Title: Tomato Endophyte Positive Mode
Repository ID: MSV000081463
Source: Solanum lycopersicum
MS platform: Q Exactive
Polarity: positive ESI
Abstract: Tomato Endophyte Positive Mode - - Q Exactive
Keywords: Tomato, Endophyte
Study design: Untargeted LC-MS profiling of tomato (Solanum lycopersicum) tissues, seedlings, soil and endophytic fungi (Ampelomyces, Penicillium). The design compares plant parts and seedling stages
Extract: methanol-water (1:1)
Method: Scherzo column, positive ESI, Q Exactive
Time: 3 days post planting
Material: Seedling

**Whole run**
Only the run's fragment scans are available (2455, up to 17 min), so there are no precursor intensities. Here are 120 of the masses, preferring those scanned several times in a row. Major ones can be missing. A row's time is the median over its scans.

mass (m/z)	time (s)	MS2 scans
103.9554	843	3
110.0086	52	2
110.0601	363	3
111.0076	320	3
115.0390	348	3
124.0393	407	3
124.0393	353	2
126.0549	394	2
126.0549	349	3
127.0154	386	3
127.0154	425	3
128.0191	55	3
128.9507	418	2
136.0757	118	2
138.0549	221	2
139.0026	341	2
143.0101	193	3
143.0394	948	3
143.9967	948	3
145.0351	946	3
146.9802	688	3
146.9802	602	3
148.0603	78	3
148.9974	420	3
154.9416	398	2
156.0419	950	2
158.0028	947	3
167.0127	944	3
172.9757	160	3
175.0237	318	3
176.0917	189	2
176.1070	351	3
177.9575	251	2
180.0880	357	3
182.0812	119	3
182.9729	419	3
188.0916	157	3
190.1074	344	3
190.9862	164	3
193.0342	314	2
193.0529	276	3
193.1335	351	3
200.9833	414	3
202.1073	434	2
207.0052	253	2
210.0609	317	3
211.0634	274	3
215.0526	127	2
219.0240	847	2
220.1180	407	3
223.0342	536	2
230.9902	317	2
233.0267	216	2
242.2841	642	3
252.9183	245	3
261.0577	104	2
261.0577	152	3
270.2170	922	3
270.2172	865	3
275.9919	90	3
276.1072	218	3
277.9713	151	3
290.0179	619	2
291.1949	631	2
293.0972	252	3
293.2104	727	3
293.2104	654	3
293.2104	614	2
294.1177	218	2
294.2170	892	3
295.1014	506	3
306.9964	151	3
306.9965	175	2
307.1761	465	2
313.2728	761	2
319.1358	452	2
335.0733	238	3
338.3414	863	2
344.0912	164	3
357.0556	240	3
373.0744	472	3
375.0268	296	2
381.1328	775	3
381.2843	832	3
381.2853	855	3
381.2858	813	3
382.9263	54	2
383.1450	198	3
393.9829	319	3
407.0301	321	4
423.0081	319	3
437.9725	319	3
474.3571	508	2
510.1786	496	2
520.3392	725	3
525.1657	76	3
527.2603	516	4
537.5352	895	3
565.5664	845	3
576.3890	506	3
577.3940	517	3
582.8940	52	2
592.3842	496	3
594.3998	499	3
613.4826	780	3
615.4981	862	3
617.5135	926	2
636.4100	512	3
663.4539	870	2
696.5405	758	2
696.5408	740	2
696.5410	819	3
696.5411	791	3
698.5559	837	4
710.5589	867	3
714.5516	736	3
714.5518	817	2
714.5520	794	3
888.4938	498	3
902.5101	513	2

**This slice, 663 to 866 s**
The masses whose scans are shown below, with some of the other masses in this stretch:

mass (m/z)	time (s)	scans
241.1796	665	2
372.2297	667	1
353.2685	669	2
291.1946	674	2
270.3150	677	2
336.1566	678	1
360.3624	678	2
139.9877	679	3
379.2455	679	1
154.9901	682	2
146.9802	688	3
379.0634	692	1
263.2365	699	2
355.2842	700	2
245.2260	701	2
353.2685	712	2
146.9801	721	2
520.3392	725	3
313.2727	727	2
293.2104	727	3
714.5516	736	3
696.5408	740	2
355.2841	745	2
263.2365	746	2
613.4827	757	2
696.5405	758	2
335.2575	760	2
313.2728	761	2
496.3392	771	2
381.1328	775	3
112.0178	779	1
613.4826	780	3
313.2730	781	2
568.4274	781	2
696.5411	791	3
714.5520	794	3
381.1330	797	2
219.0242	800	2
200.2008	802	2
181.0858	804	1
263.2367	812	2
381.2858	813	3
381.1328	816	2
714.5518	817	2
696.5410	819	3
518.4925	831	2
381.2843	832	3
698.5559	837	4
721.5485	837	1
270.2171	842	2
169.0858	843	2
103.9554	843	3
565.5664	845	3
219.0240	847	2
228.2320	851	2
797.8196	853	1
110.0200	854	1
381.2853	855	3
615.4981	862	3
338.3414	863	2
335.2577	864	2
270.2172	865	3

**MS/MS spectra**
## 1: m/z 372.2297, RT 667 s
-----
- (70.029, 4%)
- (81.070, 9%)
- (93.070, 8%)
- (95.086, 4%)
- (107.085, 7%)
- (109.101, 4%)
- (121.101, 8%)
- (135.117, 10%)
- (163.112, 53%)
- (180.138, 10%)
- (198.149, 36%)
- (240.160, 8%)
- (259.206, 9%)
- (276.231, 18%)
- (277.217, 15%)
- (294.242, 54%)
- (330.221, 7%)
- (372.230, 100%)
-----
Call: Fragments with one fitting formula: 163.112 C11H15O+, 135.117 C10H15+, 121.101 C9H13+, 109.101 C8H13+, 107.085 C8H11+, 95.086 C7H11+, 93.070 C7H9+, 81.070 C6H9+, 70.029 C3H4NO+. Tentative formulas, best first: C19H35NO4P+ 0.16.

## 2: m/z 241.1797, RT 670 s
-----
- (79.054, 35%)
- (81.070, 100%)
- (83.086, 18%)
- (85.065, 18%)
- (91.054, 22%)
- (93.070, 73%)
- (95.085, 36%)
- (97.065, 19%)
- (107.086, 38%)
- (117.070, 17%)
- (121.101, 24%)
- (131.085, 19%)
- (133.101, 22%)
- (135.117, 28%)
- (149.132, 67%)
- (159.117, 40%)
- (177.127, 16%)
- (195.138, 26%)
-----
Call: Tentatively the lipid FA 12:2;O ethyl ester (C14H24O3, [M+H]+).
Peak formulas, by exact mass:
  195.138: C12H19O2+
  177.127: C12H17O+
  159.117: C12H15+
  149.132: C11H17+
  135.117: C10H15+
  131.085: C10H11+
  121.101: C9H13+
  117.070: C9H9+
  107.086: C8H11+
  97.065: C6H9O+
  95.085: C7H11+
  93.070: C7H9+
  91.054: C7H7+
  85.065: C5H9O+
  83.086: C6H11+
  81.070: C6H9+
  79.054: C6H7+

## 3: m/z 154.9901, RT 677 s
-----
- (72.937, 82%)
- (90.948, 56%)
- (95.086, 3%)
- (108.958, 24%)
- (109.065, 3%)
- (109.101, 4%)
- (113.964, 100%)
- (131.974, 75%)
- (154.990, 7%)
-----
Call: Likely inorganic or metal-containing ion.

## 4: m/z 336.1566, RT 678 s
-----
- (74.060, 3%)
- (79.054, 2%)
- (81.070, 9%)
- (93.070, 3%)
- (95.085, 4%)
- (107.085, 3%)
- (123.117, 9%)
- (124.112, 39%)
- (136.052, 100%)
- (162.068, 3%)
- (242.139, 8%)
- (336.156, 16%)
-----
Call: Best ion formula, uncertain: C15H27ClNO5+.
Peak formulas, by exact mass:
  336.156: C15H27ClNO5+ precursor
  242.139: C12H20NO4+
  136.052: C5H11ClNO+
  124.112: C8H14N+
  123.117: C9H15+
  81.070: C6H9+
Structure candidates for C15H26ClNO5 [M+H]+, most likely first:
  CC1(C)CC(OC(=O)CCC(=O)O)CC(C)(C)N1OCCCl (in silico): 0.15
  not listed: 0.85

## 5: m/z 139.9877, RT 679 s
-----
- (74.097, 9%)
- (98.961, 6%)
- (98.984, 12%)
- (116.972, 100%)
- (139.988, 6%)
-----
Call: Likely inorganic or metal-containing ion.

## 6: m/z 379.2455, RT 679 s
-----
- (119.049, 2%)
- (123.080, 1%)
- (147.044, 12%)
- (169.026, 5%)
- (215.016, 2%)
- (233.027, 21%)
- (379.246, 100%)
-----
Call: Composition C20H36NaO5+; not identified further. This ion alone may not settle the call.

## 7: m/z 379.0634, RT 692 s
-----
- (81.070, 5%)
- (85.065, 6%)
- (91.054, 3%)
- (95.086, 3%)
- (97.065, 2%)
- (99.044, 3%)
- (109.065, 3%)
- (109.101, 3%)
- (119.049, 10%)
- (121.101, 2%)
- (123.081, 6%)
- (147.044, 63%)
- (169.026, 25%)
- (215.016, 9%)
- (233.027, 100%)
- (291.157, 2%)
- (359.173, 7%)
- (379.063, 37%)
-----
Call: Likely Coumaroyl + C6H9O8, O=C(C=Cc1ccc(O)cc1)OC(C(=O)O)C(O)C(O)C(O)C(=O)O or a close isomer (C15H16O10, [M+Na]+).
Peak formulas, by exact mass:
  379.063: C15H16NaO10+ precursor
  233.027: C6H10NaO8+
  215.016: C6H8NaO7+
  169.026: C9H6NaO2+
  147.044: C9H7O2+
  123.081: C8H11O+
  119.049: C8H7O+
  85.065: C5H9O+
  81.070: C6H9+
Structure candidates for C15H16O10 [M+Na]+, most likely first:
  Coumaroyl + C6H9O8, O=C(C=Cc1ccc(O)cc1)OC(C(=O)O)C(O)C(O)C(O)C(=O)O: 0.32
  not listed: 0.68

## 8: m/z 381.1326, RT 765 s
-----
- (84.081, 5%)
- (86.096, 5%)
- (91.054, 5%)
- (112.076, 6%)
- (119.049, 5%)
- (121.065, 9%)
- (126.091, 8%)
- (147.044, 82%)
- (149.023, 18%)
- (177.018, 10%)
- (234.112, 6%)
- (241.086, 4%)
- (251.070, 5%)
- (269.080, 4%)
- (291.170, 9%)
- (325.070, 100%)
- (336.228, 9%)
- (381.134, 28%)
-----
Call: Best ion formula, uncertain: C22H21O6+.
Peak formulas, by exact mass:
  381.134: C22H21O6+ precursor
  325.070: C18H13O6+
  269.080: C16H13O4+
  251.070: C16H11O3+
  177.018: C9H5O4+
  149.023: C8H5O3+
  147.044: C9H7O2+
  121.065: C8H9O+
  119.049: C8H7O+
  91.054: C7H7+

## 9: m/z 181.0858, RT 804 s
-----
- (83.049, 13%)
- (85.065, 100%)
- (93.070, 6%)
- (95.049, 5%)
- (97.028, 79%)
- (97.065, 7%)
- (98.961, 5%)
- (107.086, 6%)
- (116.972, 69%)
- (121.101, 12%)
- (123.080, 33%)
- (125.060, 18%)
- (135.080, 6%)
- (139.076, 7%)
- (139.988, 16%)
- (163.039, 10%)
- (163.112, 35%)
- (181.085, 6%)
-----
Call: Composition C10H13O3+; not identified further.
Peak formulas, by exact mass:
  181.085: C10H13O3+ precursor
  139.076: C8H11O2+
  135.080: C9H11O+
  125.060: C7H9O2+
  123.080: C8H11O+
  107.086: C8H11+
  97.065: C6H9O+
  97.028: C5H5O2+
  95.049: C6H7O+
  93.070: C7H9+
  85.065: C5H9O+
  83.049: C5H7O+

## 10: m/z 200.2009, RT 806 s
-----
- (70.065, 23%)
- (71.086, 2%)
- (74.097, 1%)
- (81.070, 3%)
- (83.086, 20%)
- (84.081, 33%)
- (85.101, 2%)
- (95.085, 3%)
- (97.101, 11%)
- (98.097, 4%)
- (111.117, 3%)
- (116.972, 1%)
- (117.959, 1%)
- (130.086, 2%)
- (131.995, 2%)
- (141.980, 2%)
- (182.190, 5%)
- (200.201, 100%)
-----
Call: Ion C12H26NO+, likely [M+H]+ of C12H25NO; structure open.
Peak formulas, by exact mass:
  200.201: C12H26NO+ precursor
  182.190: C12H24N+
  111.117: C8H15+
  98.097: C6H12N+
  97.101: C7H13+
  95.085: C7H11+
  85.101: C6H13+
  84.081: C5H10N+
  83.086: C6H11+
  81.070: C6H9+
  71.086: C5H11+
  70.065: C4H8N+

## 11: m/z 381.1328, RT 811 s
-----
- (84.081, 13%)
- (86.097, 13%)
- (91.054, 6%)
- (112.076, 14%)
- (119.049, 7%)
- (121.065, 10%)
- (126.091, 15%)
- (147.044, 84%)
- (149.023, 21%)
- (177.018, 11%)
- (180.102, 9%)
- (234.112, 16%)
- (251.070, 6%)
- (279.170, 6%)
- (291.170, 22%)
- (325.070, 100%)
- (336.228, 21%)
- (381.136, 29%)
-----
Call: Neutral losses: C4H8 to 325.070. Fragments with one fitting formula: 126.091 C7H12NO+, 121.065 C8H9O+, 112.076 C6H10NO+, 91.054 C7H7+, 86.097 C5H12N+, 84.081 C5H10N+.

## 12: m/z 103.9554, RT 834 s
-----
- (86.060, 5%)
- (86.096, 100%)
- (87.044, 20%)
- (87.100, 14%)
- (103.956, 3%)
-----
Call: Unassigned.

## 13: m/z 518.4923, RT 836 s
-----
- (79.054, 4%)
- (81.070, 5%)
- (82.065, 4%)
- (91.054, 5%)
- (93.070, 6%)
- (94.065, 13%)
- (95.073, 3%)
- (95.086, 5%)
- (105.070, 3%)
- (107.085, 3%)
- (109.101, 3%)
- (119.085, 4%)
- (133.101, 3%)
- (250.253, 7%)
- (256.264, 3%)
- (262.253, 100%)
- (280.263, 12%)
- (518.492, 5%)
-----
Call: Tentatively the lipid Cer 34:2;O2 (C34H65NO3, [M+H-H2O]+).
Peak formulas, by exact mass:
  518.492: C34H64NO2+ precursor
  280.263: C18H34NO+
  262.253: C18H32N+
  250.253: C17H32N+
  119.085: C9H11+
  95.086: C7H11+
  94.065: C6H8N+
  93.070: C7H9+
  91.054: C7H7+
  82.065: C5H8N+
  81.070: C6H9+
  79.054: C6H7+

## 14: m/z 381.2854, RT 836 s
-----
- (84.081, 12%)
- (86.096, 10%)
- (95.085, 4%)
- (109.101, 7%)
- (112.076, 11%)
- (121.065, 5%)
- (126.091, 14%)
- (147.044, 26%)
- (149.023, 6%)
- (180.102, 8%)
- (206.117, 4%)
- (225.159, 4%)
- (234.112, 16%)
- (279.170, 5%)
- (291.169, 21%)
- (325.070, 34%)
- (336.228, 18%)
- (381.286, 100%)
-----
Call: Best ion formula, uncertain: C20H37N4O3+. A better scan would help confirm this.
Peak formulas, by exact mass:
  381.286: C20H37N4O3+ precursor
  336.228: C18H30N3O3+
  279.170: C15H23N2O3+
  225.159: C12H21N2O2+
  206.117: C12H16NO2+
  180.102: C10H14NO2+
  149.023: C8H5O3+
  147.044: C9H7O2+
  126.091: C7H12NO+
  121.065: C8H9O+
  112.076: C6H10NO+
  109.101: C8H13+
  95.085: C7H11+
  86.096: C5H12N+
  84.081: C5H10N+
Structure candidates for C20H36N4O3 [M+H]+, most likely first:
  CCCCN1C(=O)C(CC(=O)NCCCN(C)C)CC(C(=O)N(C)C)=C1C: 0.25
  not listed: 0.75

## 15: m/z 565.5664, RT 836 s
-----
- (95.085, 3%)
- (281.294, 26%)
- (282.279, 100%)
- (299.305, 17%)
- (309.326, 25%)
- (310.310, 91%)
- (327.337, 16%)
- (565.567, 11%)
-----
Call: Likely N-[2-(hexadecanoylamino)ethyl]octadecanamide, CCCCCCCCCCCCCCCCCC(=O)NCCNC(=O)CCCCCCCCCCCCCCC or a close isomer (C36H72N2O2, [M+H]+).
Peak formulas, by exact mass:
  565.567: C36H73N2O2+ precursor
  327.337: C20H43N2O+
  310.310: C20H40NO+
  309.326: C20H41N2+
  299.305: C18H39N2O+
  282.279: C18H36NO+
  281.294: C18H37N2+

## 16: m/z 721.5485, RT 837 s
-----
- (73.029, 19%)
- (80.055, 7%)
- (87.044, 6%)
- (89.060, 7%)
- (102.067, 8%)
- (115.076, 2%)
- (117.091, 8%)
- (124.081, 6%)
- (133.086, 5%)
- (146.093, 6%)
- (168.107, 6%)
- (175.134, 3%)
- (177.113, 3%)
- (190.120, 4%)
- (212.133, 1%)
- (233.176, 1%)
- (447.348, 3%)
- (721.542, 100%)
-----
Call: Fragments with one fitting formula: 133.086 C6H13O3+, 117.091 C6H13O2+, 115.076 C6H11O2+, 89.060 C4H9O2+, 87.044 C4H7O2+, 73.029 C3H5O2+.

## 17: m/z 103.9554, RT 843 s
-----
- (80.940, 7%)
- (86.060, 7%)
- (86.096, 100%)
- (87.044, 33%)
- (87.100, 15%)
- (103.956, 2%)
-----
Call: No confident match or formula.

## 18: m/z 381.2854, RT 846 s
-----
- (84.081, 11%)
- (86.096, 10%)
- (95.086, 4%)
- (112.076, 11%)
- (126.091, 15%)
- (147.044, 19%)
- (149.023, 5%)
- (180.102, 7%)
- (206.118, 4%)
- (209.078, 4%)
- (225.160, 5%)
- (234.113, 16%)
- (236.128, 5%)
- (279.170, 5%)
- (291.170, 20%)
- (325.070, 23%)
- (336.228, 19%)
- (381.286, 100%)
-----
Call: Neutral losses: C2H7N to 336.228. Fragments with one fitting formula: 126.091 C7H12NO+, 112.076 C6H10NO+, 95.086 C7H11+, 86.096 C5H12N+, 84.081 C5H10N+.

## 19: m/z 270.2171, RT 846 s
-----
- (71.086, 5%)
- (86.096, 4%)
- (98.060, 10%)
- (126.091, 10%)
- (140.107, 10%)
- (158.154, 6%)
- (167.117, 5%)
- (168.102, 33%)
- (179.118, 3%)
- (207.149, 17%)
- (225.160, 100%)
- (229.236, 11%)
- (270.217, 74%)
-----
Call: Ion C14H28N3O2+, likely [M+H]+ of C14H27N3O2; structure open.
Peak formulas, by exact mass:
  270.217: C14H28N3O2+ precursor
  225.160: C12H21N2O2+
  207.149: C12H19N2O+
  168.102: C9H14NO2+
  167.117: C9H15N2O+
  158.154: C9H20NO+
  140.107: C8H14NO+
  126.091: C7H12NO+
  98.060: C5H8NO+
  71.086: C5H11+

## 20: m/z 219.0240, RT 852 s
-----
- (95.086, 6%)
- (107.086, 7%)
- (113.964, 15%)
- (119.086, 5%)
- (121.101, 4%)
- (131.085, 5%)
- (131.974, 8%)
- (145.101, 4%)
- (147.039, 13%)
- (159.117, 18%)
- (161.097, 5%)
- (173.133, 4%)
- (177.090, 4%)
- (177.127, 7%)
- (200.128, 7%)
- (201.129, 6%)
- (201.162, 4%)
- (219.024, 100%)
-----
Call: Unknown.

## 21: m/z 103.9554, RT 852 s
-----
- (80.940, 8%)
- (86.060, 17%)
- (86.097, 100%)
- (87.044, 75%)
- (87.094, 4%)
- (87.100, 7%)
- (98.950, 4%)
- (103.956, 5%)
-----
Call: Unassigned.

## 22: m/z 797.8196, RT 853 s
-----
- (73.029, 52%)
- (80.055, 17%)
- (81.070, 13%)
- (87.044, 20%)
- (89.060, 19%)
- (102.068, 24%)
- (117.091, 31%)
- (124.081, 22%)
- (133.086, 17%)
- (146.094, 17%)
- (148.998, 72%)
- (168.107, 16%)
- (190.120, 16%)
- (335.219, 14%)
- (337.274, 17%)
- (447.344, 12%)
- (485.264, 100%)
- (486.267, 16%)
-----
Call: Fragments with one fitting formula: 133.086 C6H13O3+, 117.091 C6H13O2+, 89.060 C4H9O2+, 87.044 C4H7O2+, 81.070 C6H9+, 73.029 C3H5O2+.

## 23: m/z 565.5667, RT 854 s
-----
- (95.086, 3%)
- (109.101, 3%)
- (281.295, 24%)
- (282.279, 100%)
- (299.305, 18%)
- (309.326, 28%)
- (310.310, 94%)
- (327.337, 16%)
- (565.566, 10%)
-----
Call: Likely N-[2-(hexadecanoylamino)ethyl]octadecanamide, CCCCCCCCCCCCCCCCCC(=O)NCCNC(=O)CCCCCCCCCCCCCCC or a close isomer (C36H72N2O2, [M+H]+).
Peak formulas, by exact mass:
  565.566: C36H73N2O2+ precursor
  327.337: C20H43N2O+
  310.310: C20H40NO+
  309.326: C20H41N2+
  299.305: C18H39N2O+
  282.279: C18H36NO+
  281.295: C18H37N2+

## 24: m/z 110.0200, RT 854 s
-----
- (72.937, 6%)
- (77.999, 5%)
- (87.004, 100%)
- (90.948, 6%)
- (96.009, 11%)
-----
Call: Likely inorganic or metal-containing ion.

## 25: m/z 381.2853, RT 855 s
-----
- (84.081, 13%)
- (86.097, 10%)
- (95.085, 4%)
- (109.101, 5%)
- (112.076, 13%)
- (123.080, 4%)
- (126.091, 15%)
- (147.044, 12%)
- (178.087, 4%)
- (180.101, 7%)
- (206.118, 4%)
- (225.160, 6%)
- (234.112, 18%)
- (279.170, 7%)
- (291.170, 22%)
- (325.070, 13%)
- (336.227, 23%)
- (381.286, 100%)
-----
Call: Neutral losses: C2H7N to 336.227. Fragments with one fitting formula: 126.091 C7H12NO+, 123.080 C8H11O+, 112.076 C6H10NO+, 109.101 C8H13+, 95.085 C7H11+, 86.097 C5H12N+, 84.081 C5H10N+. Tentative formulas, best first: C20H37N4O3+ 0.12.

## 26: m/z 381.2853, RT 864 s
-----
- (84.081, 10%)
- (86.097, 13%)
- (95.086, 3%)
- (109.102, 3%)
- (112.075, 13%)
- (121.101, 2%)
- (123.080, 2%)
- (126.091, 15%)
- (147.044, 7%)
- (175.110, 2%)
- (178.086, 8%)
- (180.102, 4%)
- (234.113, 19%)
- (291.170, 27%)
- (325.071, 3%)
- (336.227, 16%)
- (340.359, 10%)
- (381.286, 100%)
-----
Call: Best ion formula, uncertain: C20H37N4O3+. A better scan would help confirm this.
Peak formulas, by exact mass:
  381.286: C20H37N4O3+ precursor
  336.227: C18H30N3O3+
  180.102: C10H14NO2+
  178.086: C10H12NO2+
  147.044: C9H7O2+
  126.091: C7H12NO+
  123.080: C8H11O+
  121.101: C9H13+
  112.075: C6H10NO+
  109.102: C8H13+
  95.086: C7H11+
  86.097: C5H12N+
  84.081: C5H10N+

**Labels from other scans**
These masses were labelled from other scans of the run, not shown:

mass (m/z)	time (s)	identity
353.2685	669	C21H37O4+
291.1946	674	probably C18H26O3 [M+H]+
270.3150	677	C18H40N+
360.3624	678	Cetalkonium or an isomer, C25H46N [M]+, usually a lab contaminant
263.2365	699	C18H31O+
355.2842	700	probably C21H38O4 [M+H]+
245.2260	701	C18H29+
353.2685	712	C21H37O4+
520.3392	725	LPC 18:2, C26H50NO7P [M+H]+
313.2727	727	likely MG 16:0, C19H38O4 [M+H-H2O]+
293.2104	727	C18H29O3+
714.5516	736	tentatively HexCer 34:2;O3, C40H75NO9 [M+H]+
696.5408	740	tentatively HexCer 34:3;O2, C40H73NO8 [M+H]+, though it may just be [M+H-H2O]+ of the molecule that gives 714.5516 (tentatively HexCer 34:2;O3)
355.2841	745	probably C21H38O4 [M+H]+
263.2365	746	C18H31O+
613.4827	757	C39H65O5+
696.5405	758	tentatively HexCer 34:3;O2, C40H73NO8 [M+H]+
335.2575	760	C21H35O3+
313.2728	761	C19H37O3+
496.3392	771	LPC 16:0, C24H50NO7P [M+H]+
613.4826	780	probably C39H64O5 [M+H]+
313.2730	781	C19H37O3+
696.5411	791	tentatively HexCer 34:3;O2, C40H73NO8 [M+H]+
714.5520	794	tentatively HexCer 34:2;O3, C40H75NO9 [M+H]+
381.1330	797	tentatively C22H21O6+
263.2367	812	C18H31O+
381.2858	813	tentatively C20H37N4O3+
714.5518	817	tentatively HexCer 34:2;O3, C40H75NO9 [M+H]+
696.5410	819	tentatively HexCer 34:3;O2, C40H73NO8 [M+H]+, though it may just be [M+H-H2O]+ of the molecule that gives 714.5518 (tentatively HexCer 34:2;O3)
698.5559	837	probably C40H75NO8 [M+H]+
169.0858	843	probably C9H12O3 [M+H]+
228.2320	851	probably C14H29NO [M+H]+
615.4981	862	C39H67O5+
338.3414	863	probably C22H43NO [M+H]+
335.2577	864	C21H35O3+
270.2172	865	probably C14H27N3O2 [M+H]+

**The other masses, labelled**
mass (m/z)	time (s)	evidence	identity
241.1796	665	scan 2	tentatively FA 12:2;O ethyl ester, C14H24O3 [M+H]+
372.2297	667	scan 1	unlabelled
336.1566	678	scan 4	tentatively C15H27ClNO5+
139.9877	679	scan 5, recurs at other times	probably an inorganic or metal-containing ion (perhaps background, or a peak's tail)
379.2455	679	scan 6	probably C20H36NaO5+
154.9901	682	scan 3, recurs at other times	probably an inorganic or metal-containing ion (perhaps background, or a peak's tail)
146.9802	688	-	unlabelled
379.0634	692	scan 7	likely Coumaroyl + C6H9O8 or an isomer, C15H16O10 [M+Na]+
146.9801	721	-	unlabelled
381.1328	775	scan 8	tentatively C22H21O6+
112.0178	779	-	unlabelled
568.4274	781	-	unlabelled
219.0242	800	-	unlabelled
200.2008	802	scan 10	probably C12H25NO [M+H]+
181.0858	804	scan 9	C10H13O3+
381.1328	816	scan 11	unlabelled
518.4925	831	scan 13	tentatively Cer 34:2;O2, C34H65NO3 [M+H-H2O]+
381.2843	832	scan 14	tentatively C20H37N4O3+
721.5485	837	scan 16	unlabelled
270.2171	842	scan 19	probably C14H27N3O2 [M+H]+
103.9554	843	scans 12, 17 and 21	unlabelled
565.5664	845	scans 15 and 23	likely N-[2-(hexadecanoylamino)ethyl]octadecanamide or an isomer, C36H72N2O2 [M+H]+, usually a lab contaminant
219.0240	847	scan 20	unlabelled
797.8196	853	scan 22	unlabelled
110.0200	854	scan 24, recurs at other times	probably an inorganic or metal-containing ion (perhaps background, or a peak's tail)
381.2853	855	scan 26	tentatively C20H37N4O3+